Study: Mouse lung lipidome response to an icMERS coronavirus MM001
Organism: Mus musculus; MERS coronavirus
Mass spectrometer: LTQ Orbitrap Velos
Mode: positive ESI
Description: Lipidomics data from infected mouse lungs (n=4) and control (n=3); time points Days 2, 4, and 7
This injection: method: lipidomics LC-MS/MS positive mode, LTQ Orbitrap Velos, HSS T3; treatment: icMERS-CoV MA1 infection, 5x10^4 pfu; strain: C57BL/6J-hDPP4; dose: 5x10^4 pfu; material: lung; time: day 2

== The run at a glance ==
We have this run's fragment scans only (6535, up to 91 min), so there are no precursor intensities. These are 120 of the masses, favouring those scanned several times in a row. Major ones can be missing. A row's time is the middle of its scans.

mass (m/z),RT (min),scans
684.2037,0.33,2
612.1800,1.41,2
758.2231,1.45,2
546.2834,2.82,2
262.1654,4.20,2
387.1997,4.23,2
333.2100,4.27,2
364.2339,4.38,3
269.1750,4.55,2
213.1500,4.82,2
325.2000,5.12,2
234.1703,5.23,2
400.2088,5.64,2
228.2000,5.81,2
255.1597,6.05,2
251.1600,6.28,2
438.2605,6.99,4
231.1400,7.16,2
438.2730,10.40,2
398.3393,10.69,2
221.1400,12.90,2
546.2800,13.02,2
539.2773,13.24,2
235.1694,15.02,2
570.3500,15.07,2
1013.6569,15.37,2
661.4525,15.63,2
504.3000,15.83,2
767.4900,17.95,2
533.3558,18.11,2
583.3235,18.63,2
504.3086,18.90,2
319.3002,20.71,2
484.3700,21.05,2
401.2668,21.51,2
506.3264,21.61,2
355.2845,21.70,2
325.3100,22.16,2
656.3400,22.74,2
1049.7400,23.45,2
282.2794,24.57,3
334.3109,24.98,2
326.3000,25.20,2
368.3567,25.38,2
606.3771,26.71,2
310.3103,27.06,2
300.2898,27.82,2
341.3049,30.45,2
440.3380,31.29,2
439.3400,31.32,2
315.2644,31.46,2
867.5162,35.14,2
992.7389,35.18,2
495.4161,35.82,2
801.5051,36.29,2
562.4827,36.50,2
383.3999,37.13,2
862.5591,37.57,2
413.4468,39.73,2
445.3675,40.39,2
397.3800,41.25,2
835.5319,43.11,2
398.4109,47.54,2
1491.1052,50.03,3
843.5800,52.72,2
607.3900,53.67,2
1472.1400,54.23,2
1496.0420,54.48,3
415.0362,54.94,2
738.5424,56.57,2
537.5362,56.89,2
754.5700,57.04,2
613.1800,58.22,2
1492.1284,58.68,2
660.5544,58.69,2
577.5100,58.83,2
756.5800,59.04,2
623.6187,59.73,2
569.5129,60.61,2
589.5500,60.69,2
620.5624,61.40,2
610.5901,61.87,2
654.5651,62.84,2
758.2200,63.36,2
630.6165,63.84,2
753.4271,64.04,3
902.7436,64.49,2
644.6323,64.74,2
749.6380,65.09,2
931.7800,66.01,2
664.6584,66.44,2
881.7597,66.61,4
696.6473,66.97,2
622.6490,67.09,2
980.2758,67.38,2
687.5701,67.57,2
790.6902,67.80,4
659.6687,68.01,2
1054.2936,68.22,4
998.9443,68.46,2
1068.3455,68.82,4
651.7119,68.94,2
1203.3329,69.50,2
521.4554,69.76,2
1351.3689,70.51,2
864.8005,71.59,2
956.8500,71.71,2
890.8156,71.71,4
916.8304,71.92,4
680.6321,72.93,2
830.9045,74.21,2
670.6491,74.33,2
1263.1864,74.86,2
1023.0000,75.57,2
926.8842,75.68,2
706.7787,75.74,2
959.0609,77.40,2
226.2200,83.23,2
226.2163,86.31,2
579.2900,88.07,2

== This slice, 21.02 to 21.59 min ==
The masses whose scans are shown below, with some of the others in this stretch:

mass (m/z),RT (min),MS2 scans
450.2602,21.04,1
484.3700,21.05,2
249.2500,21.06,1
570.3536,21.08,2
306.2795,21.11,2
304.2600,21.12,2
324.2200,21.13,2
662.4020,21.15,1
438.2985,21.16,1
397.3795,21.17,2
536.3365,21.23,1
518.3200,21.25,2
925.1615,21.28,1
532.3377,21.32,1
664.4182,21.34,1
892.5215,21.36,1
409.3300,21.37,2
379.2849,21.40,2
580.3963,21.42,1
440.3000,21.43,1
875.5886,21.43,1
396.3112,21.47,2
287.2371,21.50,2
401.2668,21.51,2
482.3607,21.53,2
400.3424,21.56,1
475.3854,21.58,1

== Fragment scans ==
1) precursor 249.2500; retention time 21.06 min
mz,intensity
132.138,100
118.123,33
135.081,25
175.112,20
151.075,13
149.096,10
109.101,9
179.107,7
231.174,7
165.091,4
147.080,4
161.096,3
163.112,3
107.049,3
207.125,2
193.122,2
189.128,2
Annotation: Formula: undetermined. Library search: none.

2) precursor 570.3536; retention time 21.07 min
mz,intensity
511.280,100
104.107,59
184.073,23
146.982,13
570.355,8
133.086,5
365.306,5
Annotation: A weak lead: LPC 20:2, C28H54NO7P, [M+Na]+. Confidence 0.52.
Peaks:
  104.107 C5H14NO+
  146.982 C2H5NaO4P+
  511.280 C25H45NaO7P+ (C3H9N lost)
  570.355 precursor

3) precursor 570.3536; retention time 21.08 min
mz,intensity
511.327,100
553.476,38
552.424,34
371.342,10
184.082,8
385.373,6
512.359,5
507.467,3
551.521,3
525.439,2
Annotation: The ion is C28H54NNaO7P+. This scan alone may not settle the call. Much of the strong signal is not assigned to this ion.

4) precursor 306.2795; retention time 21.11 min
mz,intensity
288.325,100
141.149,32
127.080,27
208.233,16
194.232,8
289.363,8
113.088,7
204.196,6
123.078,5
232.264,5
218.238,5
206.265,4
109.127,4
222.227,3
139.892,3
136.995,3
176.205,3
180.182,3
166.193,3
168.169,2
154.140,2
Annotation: The ion is C20H36NO+. This scan alone may not settle the call. Much of the strong signal is not assigned to this ion.

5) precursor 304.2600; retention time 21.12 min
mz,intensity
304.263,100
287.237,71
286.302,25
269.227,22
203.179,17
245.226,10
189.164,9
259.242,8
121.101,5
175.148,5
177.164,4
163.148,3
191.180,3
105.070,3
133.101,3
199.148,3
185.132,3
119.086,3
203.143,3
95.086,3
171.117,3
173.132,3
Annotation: Best ion formula, uncertain: C20H34NO+. Confidence 0.80.
Peaks:
  105.070 C8H9+
  119.086 C9H11+
  121.101 C9H13+
  133.101 C10H13+
  163.148 C12H19+
  175.148 C13H19+
  177.164 C13H21+
  189.164 C14H21+
  191.180 C14H23+
  203.179 C15H23+
  245.226 C18H29+ (C2H5NO lost)
  259.242 C19H31+ (CH3NO lost)
  269.227 C20H29+ (H2O + NH3 lost)
  287.237 C20H31O+ (NH3 lost)
  304.263 precursor

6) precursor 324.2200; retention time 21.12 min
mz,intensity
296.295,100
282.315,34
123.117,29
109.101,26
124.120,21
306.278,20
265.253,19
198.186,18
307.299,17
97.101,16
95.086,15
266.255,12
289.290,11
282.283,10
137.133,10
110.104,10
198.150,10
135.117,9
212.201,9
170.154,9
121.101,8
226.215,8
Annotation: Low-mass fragments fit 137.133 C10H17+, 135.117 C10H15+, 123.117 C9H15+, 121.101 C9H13+, 109.101 C8H13+, 97.101 C7H13+, 95.086 C7H11+. Formula: undetermined. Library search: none.

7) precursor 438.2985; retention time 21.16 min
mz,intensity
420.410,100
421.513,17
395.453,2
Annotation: Best ion formula, uncertain: C21H45NO6P+. This scan alone may not settle the call. Much of the strong signal is not assigned to this ion.

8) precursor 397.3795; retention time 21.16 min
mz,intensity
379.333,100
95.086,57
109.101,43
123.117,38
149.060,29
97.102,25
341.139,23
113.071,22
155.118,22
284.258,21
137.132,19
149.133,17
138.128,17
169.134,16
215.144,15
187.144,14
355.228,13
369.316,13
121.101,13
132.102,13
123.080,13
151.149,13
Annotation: Low-mass fragments fit 151.149 C11H19+, 149.133 C11H17+, 138.128 C9H16N+, 123.117 C9H15+, 113.071 C5H9N2O+, 109.101 C8H13+, 97.102 C7H13+, 95.086 C7H11+. Formula: undetermined. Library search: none.

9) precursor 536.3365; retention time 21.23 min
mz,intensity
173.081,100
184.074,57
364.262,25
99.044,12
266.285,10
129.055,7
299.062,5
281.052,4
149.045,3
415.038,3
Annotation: The ion is C26H51NO8P+. Confidence 0.98. Likely class: Glycerophospholipids.
Peaks:
  99.044 C5H7O2+
  129.055 C6H9O3+
  173.081 C8H13O4+
  184.074 C5H15NO4P+
  266.285 C18H36N+
  364.262 C18H39NO4P+

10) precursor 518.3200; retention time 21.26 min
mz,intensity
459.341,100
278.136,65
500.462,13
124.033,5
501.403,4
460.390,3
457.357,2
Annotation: The ion is C24H50NNaO7P+. This scan alone may not settle the call. Much of the strong signal is not assigned to this ion.

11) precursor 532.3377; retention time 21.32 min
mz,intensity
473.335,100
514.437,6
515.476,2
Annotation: Tentative formulas, best first: C27H51NO7P+ 0.10. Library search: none.

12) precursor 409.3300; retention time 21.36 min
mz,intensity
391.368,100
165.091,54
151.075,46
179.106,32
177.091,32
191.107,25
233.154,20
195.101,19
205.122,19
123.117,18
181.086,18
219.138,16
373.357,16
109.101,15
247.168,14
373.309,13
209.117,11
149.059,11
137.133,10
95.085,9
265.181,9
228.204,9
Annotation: Mass differences fit 2 H2O to 373.309. Low-mass fragments fit 137.133 C10H17+, 123.117 C9H15+, 109.101 C8H13+, 95.085 C7H11+. Formula: undetermined. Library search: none.

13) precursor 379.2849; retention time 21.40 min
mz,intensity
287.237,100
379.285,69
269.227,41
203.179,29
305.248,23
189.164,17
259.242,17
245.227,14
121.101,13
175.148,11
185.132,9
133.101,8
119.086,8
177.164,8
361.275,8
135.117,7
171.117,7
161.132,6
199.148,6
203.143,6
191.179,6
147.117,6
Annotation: Likely formula C23H38O4 ([M+H]+, ion C23H39O4+). Confidence 1.00. Likely class: Glycerolipids.
Peaks:
  119.086 C9H11+
  121.101 C9H13+
  133.101 C10H13+
  135.117 C10H15+
  147.117 C11H15+
  161.132 C12H17+
  171.117 C13H15+
  175.148 C13H19+
  177.164 C13H21+
  185.132 C14H17+
  189.164 C14H21+
  191.179 C14H23+
  199.148 C15H19+
  203.143 C14H19O+
  203.179 C15H23+
  245.227 C18H29+
  259.242 C19H31+
  269.227 C20H29+
  287.237 C20H31O+ (C3H8O3 lost)
  305.248 C20H33O2+ (C3H6O2 lost)
  361.275 C23H37O3+ (H2O lost)
  379.285 precursor

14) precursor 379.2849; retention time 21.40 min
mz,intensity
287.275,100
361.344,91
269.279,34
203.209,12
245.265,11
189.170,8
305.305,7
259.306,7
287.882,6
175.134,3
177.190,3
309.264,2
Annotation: The ion is C23H39O4+. This scan alone may not settle the call. Much of the strong signal is not assigned to this ion.

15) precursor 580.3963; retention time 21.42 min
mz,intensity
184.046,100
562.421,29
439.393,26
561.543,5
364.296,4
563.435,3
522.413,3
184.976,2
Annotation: Best ion formula, uncertain: C29H59NO8P+.

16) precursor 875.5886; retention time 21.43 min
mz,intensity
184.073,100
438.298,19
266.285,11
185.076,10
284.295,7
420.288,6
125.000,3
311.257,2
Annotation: A weak lead: LPE O-16:1, C21H44NO6P, [2M+H]+. Another ion of the same compound would help confirm this. Confidence 0.55.
Peaks:
  184.073 C5H15NO4P+
  266.285 C18H36N+
  284.295 C18H38NO+

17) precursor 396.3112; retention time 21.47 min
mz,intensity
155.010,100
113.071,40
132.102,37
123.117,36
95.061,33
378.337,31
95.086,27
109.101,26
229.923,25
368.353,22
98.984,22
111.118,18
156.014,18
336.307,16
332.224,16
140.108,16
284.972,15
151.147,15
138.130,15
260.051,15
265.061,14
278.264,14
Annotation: Best ion formula, uncertain: C23H42NO4+. Much of the strong signal is not assigned to this ion.

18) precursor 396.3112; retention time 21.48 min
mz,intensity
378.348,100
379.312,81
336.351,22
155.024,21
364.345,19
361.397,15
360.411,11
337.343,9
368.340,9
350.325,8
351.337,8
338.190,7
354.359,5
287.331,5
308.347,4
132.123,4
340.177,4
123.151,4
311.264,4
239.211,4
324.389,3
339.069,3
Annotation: Best ion formula, uncertain: C23H42NO4+. Much of the strong signal is not assigned to this ion.

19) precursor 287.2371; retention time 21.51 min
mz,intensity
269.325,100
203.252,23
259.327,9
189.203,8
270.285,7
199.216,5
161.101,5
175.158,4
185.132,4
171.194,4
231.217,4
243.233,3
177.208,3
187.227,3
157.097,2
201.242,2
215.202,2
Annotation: The ion is C20H31O+. This scan alone may not settle the call. Much of the strong signal is not assigned to this ion.

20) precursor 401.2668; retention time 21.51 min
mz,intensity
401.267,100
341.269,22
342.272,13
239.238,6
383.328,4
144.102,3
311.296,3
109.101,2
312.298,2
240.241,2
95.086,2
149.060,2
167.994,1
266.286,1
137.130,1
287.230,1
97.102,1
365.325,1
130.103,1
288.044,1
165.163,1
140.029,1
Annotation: A weak lead: MG 20:4, C23H38O4, [M+Na]+. Another ion of the same compound would help confirm this. Confidence 0.59.
Peaks:
  95.086 C7H11+
  97.102 C7H13+
  109.101 C8H13+
  149.060 C9H9O2+
  239.238 C16H31O+
  401.267 precursor

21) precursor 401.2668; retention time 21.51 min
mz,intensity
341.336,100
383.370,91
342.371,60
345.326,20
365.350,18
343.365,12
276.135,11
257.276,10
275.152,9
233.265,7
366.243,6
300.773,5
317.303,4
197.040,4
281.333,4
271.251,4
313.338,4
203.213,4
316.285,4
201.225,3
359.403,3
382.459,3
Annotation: Best ion formula, uncertain: C23H38NaO4+. Another ion of the same compound would help confirm this.

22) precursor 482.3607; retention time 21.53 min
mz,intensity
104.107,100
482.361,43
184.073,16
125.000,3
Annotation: Likely the lipid LPC O-16:0 (C24H52NO6P, [M+H]+). Confidence 0.84.
Peaks:
  104.107 C5H14NO+
  184.073 C5H15NO4P+
  482.361 precursor

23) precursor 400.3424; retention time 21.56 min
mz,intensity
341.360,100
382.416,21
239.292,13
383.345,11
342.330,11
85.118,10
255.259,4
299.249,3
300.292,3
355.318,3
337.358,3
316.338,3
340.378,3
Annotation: Best ion formula, uncertain: C23H46NO4+.

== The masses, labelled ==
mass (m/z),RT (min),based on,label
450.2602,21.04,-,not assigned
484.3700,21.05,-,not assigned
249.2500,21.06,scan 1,not assigned
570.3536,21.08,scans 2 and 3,"tentatively LPC 20:2, C28H54NO7P [M+Na]+"
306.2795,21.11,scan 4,probably C20H36NO+ (the spectrum may be mixed)
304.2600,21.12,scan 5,tentatively C20H34NO+
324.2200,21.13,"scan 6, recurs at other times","not assigned (perhaps background, or a peak's tail)"
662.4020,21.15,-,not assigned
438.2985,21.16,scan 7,tentatively C21H45NO6P+ (the spectrum may be mixed)
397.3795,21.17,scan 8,not assigned
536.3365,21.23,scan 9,C26H51NO8P+
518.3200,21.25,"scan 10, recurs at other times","probably C24H50NNaO7P+ (the spectrum may be mixed) (perhaps background, or a peak's tail)"
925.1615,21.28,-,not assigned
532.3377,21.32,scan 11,not assigned
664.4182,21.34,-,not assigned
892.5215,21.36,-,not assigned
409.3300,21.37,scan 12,not assigned
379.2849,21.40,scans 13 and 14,probably C23H38O4 [M+H]+
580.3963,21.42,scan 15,tentatively C29H59NO8P+
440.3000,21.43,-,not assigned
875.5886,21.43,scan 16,"tentatively LPE O-16:1, C21H44NO6P [2M+H]+"
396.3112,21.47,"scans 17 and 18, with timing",probably [M+NH4]+ of the molecule that gives 401.2668 (tentatively MG 20:4)
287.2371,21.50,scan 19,probably C20H31O+ (the spectrum may be mixed)
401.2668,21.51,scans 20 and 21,"tentatively MG 20:4, C23H38O4 [M+Na]+"
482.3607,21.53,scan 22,"likely LPC O-16:0, C24H52NO6P [M+H]+"
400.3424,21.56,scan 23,tentatively C23H46NO4+
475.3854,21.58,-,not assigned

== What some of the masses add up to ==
- At 21.51 min, 2 masses probably come from one molecule, tentatively MG 20:4 (C23H38O4): 401.2668 [M+Na]+ and 396.3112 [M+NH4]+.